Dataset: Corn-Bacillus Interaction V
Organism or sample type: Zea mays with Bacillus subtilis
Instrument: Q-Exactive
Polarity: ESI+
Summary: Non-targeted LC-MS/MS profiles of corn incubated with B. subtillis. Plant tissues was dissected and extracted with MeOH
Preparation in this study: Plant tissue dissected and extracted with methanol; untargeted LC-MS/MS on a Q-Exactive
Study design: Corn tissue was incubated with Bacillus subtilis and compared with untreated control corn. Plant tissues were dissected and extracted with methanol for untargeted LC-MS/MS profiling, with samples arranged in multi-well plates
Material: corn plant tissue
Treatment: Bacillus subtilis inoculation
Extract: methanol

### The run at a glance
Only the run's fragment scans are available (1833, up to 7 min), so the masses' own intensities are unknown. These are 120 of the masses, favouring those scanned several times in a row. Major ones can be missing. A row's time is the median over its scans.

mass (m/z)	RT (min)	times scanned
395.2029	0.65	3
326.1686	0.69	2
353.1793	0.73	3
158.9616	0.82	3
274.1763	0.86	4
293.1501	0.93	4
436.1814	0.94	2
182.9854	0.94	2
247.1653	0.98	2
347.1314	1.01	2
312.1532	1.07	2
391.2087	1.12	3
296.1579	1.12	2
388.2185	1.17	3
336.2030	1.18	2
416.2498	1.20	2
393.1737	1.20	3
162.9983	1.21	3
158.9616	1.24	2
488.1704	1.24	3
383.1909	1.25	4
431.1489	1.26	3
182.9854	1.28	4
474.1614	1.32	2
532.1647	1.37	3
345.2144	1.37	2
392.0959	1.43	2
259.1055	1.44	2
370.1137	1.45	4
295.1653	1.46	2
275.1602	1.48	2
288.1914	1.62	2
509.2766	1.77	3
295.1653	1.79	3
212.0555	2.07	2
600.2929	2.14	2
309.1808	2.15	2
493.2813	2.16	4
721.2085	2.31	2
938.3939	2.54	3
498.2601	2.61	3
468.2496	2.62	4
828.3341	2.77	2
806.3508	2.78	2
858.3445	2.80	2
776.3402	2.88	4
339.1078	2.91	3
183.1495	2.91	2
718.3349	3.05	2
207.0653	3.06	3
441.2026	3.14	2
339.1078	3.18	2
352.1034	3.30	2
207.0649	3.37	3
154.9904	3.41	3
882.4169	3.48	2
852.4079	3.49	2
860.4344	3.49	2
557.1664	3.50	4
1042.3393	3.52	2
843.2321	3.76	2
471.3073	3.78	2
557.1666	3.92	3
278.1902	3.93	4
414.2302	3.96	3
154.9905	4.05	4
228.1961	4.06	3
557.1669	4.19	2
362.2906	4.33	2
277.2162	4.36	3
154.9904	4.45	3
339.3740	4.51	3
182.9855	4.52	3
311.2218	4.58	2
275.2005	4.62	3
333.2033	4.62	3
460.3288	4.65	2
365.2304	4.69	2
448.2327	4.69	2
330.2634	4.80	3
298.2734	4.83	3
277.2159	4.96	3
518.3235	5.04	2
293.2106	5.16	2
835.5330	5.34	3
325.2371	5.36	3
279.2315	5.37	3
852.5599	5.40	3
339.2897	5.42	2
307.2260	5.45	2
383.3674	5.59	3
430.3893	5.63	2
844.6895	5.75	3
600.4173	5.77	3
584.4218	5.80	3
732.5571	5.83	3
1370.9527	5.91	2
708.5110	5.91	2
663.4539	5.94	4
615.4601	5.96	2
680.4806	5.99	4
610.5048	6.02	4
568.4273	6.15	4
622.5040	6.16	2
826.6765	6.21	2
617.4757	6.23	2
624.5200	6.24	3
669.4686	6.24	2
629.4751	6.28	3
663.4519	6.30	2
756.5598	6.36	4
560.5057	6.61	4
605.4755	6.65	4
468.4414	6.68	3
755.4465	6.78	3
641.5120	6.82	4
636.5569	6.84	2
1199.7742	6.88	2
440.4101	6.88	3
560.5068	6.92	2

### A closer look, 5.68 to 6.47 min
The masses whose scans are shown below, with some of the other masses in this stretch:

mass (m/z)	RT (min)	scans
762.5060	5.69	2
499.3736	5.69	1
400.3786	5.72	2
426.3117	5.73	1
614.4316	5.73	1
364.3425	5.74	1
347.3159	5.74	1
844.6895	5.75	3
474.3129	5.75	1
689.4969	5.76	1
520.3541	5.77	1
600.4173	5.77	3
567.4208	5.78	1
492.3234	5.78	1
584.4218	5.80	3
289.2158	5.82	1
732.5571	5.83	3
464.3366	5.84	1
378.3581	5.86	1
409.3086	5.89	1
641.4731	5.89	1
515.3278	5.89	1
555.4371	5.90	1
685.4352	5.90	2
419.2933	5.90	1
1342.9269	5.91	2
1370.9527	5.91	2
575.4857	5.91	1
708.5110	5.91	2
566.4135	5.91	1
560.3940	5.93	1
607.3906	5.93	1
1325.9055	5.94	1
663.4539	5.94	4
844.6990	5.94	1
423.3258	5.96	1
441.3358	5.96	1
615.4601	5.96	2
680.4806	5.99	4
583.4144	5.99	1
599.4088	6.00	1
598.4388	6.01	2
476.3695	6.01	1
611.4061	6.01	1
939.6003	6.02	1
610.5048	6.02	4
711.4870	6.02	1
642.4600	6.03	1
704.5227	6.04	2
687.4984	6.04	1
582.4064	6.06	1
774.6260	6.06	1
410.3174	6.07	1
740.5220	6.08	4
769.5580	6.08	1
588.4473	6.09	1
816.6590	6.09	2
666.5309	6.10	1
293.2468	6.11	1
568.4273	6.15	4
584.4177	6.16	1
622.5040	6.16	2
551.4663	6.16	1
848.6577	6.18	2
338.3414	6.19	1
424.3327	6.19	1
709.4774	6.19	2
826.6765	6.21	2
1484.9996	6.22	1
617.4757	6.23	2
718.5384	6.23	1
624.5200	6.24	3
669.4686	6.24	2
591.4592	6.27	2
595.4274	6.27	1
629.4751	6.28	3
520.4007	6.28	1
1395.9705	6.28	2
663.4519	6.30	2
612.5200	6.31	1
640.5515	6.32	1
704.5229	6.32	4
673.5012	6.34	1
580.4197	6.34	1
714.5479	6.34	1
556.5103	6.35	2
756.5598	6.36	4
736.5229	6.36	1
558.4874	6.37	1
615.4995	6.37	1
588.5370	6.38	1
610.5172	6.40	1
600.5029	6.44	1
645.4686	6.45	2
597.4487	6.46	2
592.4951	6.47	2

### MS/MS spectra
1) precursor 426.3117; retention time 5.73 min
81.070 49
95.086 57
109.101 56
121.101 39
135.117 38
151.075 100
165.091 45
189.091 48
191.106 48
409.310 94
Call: Candidate ion formulas, none certain: C26H40N3O2+, score 0.85. Top candidate: [M+H]+ of C26H39N3O2. Under C26H40N3O2+: fragment formulas: 151.075 C9H11O2+, 95.086 C7H11+.

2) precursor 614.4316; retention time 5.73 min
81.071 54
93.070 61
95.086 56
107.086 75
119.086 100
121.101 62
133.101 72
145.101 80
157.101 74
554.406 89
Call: By mass alone: 157.101 C12H13+, 145.101 C11H13+, 133.101 C10H13+, 119.086 C9H11+, 107.086 C8H11+.

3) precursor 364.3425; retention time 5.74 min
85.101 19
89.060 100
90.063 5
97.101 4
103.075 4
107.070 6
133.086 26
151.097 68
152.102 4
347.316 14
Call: Losses from the precursor: NH3 to 347.316. [M+NH4]+ of C20H42O4; a weak lead is 2-[2-(2-tetradecoxyethoxy)ethoxy]ethanol, CCCCCCCCCCCCCCOCCOCCOCCO or something close to it. (p = 0.61) Class: Organooxygen compounds.

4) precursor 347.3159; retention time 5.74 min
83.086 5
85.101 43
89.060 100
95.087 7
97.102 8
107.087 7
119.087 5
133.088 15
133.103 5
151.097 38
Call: Comes out with scan 3, and together they fit one molecule, C20H42O4, as [M+NH4]+ there and [M+H]+ here. Peaks explained: 151.097 C6H15O4+, 97.102 C7H13+, 95.087 C7H11+, 85.101 C6H13+. Likely 2-[2-(2-tetradecoxyethoxy)ethoxy]ethanol, CCCCCCCCCCCCCCOCCOCCOCCO or a close isomer (C20H42O4, [M+H]+). (p = 0.71) Class: Organooxygen compounds.

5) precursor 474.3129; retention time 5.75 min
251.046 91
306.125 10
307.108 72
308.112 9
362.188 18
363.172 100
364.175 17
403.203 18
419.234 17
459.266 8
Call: Tentative composition C28H45NO3P+. This scan alone may not settle the call. Much of the strong signal is not assigned to this ion.

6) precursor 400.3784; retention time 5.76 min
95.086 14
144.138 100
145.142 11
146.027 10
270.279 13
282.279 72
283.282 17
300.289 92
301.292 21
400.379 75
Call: Fragments: 300.289 C18H38NO2+, 282.279 C18H36NO+, 144.138 C8H18NO+, 95.086 C7H11+. Ion C24H50NO3+, likely [M+H]+ of C24H49NO3; structure open. (p = 0.80)

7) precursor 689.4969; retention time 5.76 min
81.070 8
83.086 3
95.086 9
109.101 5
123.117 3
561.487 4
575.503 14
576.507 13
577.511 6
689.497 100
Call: Tentative composition C39H70NaO8+. The call may need more than this one scan. (p = 0.53)

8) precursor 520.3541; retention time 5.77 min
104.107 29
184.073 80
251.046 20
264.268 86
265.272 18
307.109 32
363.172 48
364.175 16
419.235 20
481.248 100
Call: By mass alone: 104.107 C5H14NO+.

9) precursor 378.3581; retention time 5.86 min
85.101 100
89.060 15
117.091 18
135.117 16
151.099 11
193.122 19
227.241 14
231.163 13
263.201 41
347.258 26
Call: Composition C21H48NO4+; not identified further. Another ion of the same compound would help confirm this. (p = 0.91)

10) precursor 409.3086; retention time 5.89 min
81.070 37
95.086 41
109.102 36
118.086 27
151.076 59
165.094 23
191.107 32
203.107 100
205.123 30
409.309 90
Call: Peaks explained: 203.107 C13H15O2+, 151.076 C9H11O2+, 95.086 C7H11+. Composition C28H41O2+; not identified further. (p = 0.99). Class: Prenol lipids.
Possible structures for C28H42O3 [M+H-H2O]+ (probability): 13'-Hydroxy-gamma-tocotrienol, CC(=CCCC(C)=CCCC(C)=CCCC1(C)CCc2cc(O)c(C)c(C)c2O1)CO: 0.12; none of these: 0.88

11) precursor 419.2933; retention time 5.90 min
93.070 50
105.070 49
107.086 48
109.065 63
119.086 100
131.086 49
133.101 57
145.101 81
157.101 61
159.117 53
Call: Tentative composition C29H39O2+. (p = 0.64)

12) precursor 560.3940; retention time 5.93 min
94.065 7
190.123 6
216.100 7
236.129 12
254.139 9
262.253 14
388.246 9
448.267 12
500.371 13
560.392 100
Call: Losses from the precursor: C2H4O2 to 500.371. Ion C31H55NNaO6+, likely [M+Na]+ of C31H55NO6; structure open. (p = 0.84)

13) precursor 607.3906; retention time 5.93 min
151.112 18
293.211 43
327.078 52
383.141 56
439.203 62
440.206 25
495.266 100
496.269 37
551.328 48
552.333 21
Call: Losses from the precursor: C4H8 to 551.328. Ion C38H56O4P+, likely [M+H]+ of C38H55O4P; structure open. (p = 0.81). Class: Organic phosphoric acids and derivatives.
Possible structures for C38H55O4P [M+H]+ (probability): CC(C)(C)c1ccc(OP(=O)(Oc2ccc(C(C)(C)C)cc2C(C)(C)C)Oc2ccc(C(C)(C)C)cc2C(C)(C)C)cc1 (in silico): 0.20; none of these: 0.80

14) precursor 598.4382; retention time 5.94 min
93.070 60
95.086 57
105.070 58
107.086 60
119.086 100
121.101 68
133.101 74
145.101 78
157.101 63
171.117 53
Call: By mass alone: 157.101 C12H13+, 145.101 C11H13+, 133.101 C10H13+, 121.101 C9H13+, 119.086 C9H11+.

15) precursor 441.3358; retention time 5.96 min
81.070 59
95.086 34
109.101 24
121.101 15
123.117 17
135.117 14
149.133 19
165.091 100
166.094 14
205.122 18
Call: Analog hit: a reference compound | CC(C)=CCCC(C)=CCCC(C)=CCC=C(C)CCc1cc(O)cc(O)c1O | [M+H]+ | delta +42.0470 | +C3H6. Ion C29H45O3+, neutral C29H44O3. The link is tentative.

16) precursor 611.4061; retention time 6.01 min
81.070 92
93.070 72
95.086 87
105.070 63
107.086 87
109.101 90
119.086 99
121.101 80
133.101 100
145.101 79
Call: Fragment formulas: 133.101 C10H13+, 119.086 C9H11+. Formula only (level 4): C41H54O4, [M+H]+.

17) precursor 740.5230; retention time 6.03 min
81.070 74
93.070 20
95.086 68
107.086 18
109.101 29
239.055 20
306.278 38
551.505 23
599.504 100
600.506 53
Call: Composition C41H75NO8P+; not identified further. (p = 1.00) Class: Glycerophospholipids.

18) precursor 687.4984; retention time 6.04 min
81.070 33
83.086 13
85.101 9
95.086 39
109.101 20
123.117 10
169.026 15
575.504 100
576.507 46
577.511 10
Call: Ion C38H72O8P+, likely [M+H]+ of C38H71O8P; structure open. (p = 0.97) Class: Glycerophospholipids.

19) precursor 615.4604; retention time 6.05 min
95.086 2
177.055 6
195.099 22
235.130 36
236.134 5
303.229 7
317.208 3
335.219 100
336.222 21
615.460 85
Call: Ion C36H64NaO6+, likely [M+Na]+ of C36H64O6; structure open. (p = 0.92) Class: Fatty Acyls.

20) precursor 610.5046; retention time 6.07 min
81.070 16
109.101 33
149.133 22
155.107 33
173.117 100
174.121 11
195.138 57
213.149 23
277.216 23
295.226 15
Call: Comes out with scan 19, and the two masses fit one molecule, C36H64O6, as [M+Na]+ there and [M+NH4]+ here. So this ion is probably C36H68NO6+.

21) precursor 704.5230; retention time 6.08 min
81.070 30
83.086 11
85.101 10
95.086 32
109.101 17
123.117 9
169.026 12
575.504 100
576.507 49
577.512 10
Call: Fragments: 575.504 C37H67O4+, 109.101 C8H13+, 95.086 C7H11+, 81.070 C6H9+. Composition C38H75NO8P+; not identified further. (p = 1.00) Class: Glycerophospholipids.

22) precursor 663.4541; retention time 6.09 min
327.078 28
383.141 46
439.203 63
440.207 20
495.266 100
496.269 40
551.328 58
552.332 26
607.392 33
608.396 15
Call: Neutral formula C42H63O4P ([M+H]+); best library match Tris(2,4-di-tert-butylphenyl)phosphate, SMILES CC(C)(C)c1ccc(OP(=O)(Oc2ccc(C(C)(C)C)cc2C(C)(C)C)Oc2ccc(C(C)(C)C)cc2C(C)(C)C)c(C(C)(C)C)c1. Compound class: Organic acids and derivatives / Organic phosphoric acids and derivatives.

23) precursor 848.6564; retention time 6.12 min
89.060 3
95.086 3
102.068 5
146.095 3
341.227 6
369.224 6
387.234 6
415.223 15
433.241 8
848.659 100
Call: Probably HexCer 42:2;O3, C48H91NO9, as [M+Na]+. Another ion of the same compound would help confirm this. (p = 0.86)

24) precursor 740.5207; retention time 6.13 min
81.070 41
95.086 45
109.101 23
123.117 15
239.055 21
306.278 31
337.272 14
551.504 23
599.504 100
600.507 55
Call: PE 36:4, C41H74NO8P, [M+H]+; phosphatidylethanolamine by its class-specific fragments.

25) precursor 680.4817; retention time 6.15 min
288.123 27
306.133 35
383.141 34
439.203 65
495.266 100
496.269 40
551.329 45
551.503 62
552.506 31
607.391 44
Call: Elutes with scan 22, and the two masses fit one molecule, C42H63O4P, as [M+H]+ there and [M+NH4]+ here. The ion is then C42H67NO4P+.

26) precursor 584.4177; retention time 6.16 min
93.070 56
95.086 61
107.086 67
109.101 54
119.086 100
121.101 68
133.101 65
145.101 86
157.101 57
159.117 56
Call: Precursor ion composition C32H58NO8+; no structure assigned.

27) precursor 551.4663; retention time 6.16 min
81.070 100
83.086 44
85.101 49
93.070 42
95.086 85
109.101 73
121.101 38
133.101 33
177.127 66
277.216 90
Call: Assigned product ions: 277.216 C18H29O2+, 81.070 C6H9+. Tentative composition C34H63O5+. (p = 0.68)

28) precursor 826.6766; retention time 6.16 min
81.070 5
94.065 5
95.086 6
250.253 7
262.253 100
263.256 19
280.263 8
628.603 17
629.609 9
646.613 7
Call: Appears at about the same time as scan 23, and the two masses fit one molecule, C48H91NO9, as [M+Na]+ there and [M+H]+ here. So this ion is probably C48H92NO9+.

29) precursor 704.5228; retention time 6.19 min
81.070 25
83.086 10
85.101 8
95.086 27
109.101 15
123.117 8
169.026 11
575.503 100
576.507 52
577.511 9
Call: Peaks explained: 575.503 C37H67O4+, 95.086 C7H11+, 81.070 C6H9+. Composition C38H75NO8P+; not identified further. (p = 1.00) Class: Glycerophospholipids.

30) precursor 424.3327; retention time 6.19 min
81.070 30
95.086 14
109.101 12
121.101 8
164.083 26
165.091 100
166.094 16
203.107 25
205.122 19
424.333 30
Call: Level 4: C29H44O2+.

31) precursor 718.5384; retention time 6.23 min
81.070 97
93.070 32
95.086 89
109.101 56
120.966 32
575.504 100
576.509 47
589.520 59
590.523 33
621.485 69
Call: Composition C39H77NO8P+; not identified further. (p = 0.94) Class: Glycerophospholipids.

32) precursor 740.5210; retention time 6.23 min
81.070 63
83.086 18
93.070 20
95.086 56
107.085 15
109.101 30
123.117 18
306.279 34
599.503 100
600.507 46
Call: Assigned ions: 599.503 C39H67O4+, 95.086 C7H11+, 81.070 C6H9+. Composition C41H75NO8P+; not identified further. (p = 1.00) Class: Glycerophospholipids.

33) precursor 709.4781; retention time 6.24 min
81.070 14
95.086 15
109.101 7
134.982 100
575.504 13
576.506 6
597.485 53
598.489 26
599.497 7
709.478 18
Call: Ion C38H71NaO8P+, likely [M+Na]+ of C38H71O8P; structure open. (p = 0.97) Class: Glycerophospholipids.

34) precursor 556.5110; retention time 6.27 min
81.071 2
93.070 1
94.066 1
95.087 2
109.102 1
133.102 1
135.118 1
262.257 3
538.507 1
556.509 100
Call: By mass alone: 135.118 C10H15+, 109.102 C8H13+, 95.087 C7H11+, 94.066 C6H8N+, 81.071 C6H9+.

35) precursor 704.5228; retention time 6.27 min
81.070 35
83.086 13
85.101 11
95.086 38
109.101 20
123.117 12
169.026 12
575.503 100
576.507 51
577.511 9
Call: Fragments: 575.503 C37H67O4+, 95.086 C7H11+, 81.070 C6H9+. Composition C38H75NO8P+; not identified further. (p = 0.97) Class: Glycerophospholipids.

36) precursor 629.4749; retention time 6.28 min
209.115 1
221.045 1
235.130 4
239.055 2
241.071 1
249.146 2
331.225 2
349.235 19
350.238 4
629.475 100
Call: Ion C37H66NaO6+, likely [M+Na]+ of C37H66O6; structure open. (p = 0.92)

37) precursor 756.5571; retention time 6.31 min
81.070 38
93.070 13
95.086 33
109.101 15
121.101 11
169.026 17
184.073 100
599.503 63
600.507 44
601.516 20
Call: Fragment formulas: 599.503 C39H67O4+, 184.073 C5H15NO4P+, 81.070 C6H9+. Level 3: PC 34:3 | C42H78NO8P | [M+H]+.

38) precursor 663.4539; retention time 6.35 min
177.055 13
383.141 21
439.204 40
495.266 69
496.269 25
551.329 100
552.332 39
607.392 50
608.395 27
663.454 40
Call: The precursor loses C4H8 (butene) to 607.392. Tris(2,4-di-tert-butylphenyl)phosphate, C42H63O4P, [M+H]+, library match (level 2). SMILES CC(C)(C)c1ccc(OP(=O)(Oc2ccc(C(C)(C)C)cc2C(C)(C)C)Oc2ccc(C(C)(C)C)cc2C(C)(C)C)c(C(C)(C)C)c1. Belongs to Organic phosphoric acids and derivatives.

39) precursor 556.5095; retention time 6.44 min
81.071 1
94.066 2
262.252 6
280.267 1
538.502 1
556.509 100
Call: Level 4: C37H65NO2 | [M+H]+.

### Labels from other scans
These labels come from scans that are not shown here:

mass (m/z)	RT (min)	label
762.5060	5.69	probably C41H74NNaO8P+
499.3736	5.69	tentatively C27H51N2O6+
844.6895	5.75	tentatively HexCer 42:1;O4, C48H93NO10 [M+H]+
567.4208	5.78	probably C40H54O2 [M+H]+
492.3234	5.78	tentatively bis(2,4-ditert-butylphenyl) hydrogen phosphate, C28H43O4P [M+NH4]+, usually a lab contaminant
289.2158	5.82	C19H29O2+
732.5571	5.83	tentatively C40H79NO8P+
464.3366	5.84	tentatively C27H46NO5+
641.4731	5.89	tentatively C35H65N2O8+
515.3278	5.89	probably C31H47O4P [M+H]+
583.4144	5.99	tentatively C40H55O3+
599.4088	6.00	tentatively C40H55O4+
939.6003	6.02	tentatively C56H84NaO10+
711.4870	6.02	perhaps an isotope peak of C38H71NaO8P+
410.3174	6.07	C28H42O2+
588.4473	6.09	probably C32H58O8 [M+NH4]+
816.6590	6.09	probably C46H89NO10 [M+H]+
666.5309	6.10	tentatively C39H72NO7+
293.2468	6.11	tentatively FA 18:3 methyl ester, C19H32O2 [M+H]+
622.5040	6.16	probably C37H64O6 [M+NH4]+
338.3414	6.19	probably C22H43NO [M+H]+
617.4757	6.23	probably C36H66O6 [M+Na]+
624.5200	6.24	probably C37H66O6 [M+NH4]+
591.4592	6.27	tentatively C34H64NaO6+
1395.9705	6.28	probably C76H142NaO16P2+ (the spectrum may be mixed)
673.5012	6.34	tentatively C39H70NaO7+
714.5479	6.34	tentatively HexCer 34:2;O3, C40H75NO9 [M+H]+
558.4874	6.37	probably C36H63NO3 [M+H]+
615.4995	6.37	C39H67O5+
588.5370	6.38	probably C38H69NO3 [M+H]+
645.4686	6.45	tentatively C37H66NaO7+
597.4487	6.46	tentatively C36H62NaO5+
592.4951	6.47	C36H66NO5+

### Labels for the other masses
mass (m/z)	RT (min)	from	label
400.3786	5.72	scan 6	probably C24H49NO3 [M+H]+
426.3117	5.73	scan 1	unknown
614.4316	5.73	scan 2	unknown
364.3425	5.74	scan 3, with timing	probably [M+NH4]+ of the molecule that gives 347.3159 (likely 2-[2-(2-tetradecoxyethoxy)ethoxy]ethanol or an isomer), usually a lab contaminant
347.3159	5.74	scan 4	likely 2-[2-(2-tetradecoxyethoxy)ethoxy]ethanol or an isomer, C20H42O4 [M+H]+, usually a lab contaminant
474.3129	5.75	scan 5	tentatively C28H45NO3P+ (the spectrum may be mixed)
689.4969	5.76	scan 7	tentatively C39H70NaO8+
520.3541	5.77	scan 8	unknown
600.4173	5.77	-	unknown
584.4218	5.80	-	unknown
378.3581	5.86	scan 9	probably C21H48NO4+
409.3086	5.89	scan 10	C28H41O2+
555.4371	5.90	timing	probably [M+NH4]+ of the molecule that gives 560.3940 (C31H55NO6)
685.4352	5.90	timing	probably [M+Na]+ of the molecule that gives 663.4539 (putatively Tris(2,4-di-tert-butylphenyl)phosphate), usually a lab contaminant
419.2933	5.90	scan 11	tentatively C29H39O2+
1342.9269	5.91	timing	probably [2M+NH4]+ of the molecule that gives 663.4539 (putatively Tris(2,4-di-tert-butylphenyl)phosphate), usually a lab contaminant
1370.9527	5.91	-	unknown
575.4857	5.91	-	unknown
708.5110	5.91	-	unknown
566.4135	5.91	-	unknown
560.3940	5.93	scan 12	probably C31H55NO6 [M+Na]+
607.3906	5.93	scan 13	probably C38H55O4P [M+H]+
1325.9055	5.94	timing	probably [2M+H]+ of the molecule that gives 663.4539 (putatively Tris(2,4-di-tert-butylphenyl)phosphate), usually a lab contaminant
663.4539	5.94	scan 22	putatively Tris(2,4-di-tert-butylphenyl)phosphate, C42H63O4P [M+H]+, usually a lab contaminant
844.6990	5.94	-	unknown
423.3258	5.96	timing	probably [M+H-H2O]+ of the molecule that gives 441.3358 (C29H44O3)
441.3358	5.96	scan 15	probably C29H44O3 [M+H]+
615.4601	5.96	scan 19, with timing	probably [M+Na]+ of the molecule that gives 610.5048 (C36H64O6)
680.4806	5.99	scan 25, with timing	probably [M+NH4]+ of the molecule that gives 663.4539 (putatively Tris(2,4-di-tert-butylphenyl)phosphate), usually a lab contaminant
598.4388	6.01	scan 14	unknown
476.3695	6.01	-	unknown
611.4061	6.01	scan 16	probably C41H54O4 [M+H]+
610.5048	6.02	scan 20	probably C36H64O6 [M+NH4]+
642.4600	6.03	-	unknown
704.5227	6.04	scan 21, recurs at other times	C38H75NO8P+ (perhaps background, or a peak's tail)
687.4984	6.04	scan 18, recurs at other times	probably C38H71O8P [M+H]+ (perhaps background, or a peak's tail)
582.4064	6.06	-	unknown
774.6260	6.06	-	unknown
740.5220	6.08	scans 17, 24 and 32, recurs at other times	PE 36:4, C41H74NO8P [M+H]+ (perhaps background, or a peak's tail)
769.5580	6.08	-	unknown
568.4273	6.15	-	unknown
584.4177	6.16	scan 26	C32H58NO8+
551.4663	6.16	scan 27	tentatively C34H63O5+
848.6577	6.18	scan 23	likely HexCer 42:2;O3, C48H91NO9 [M+Na]+
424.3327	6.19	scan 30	C29H44O2+
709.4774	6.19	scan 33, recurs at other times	probably C38H71O8P [M+Na]+ (perhaps background, or a peak's tail)
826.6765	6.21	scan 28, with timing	probably [M+H]+ of the molecule that gives 848.6577 (likely HexCer 42:2;O3)
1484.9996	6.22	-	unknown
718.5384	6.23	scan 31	C39H77NO8P+
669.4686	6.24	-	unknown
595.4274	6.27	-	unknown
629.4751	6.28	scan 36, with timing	probably [M+Na]+ of the molecule that gives 624.5200 (C37H66O6)
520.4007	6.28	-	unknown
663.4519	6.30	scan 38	putatively Tris(2,4-di-tert-butylphenyl)phosphate, C42H63O4P [M+H]+, usually a lab contaminant
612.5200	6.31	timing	probably [M+NH4]+ of the molecule that gives 617.4757 (C36H66O6)
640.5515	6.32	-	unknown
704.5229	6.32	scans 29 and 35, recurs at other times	C38H75NO8P+ (perhaps background, or a peak's tail)
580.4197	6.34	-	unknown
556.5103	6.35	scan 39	probably C37H65NO2 [M+H]+
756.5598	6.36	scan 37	PC 34:3, C42H78NO8P [M+H]+
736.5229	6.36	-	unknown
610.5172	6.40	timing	probably [M+Na]+ of the molecule that gives 588.5370 (C38H69NO3)
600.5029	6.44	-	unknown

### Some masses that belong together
- At 5.74 min, 2 masses probably come from one molecule, likely 2-[2-(2-tetradecoxyethoxy)ethoxy]ethanol or an isomer (C20H42O4), usually a lab contaminant: 347.3159 [M+H]+ and 364.3425 [M+NH4]+.
- At 5.93 min, 2 masses probably come from one molecule, C31H55NO6: 560.3940 [M+Na]+ and 555.4371 [M+NH4]+.
- At 5.94 min, 5 masses probably come from one molecule, putatively Tris(2,4-di-tert-butylphenyl)phosphate (C42H63O4P), usually a lab contaminant: 663.4539 [M+H]+, 685.4352 [M+Na]+, 680.4806 [M+NH4]+, 1325.9055 [2M+H]+ and 1342.9269 [2M+NH4]+.
- At 5.96 min, 2 masses probably come from one molecule, C29H44O3: 441.3358 [M+H]+ and 423.3258 [M+H-H2O]+.
- At 6.02 min, 2 masses probably come from one molecule, C36H64O6: 610.5048 [M+NH4]+ and 615.4601 [M+Na]+.
- At 6.18 min, 2 masses probably come from one molecule, likely HexCer 42:2;O3 (C48H91NO9): 848.6577 [M+Na]+ and 826.6765 [M+H]+.
- At 6.23 min, 2 masses probably come from one molecule, C36H66O6: 617.4757 [M+Na]+ and 612.5200 [M+NH4]+.
- At 6.24 min, 2 masses probably come from one molecule, C37H66O6: 624.5200 [M+NH4]+ and 629.4751 [M+Na]+.
- At 6.38 min, 2 masses probably come from one molecule, C38H69NO3: 588.5370 [M+H]+ and 610.5172 [M+Na]+.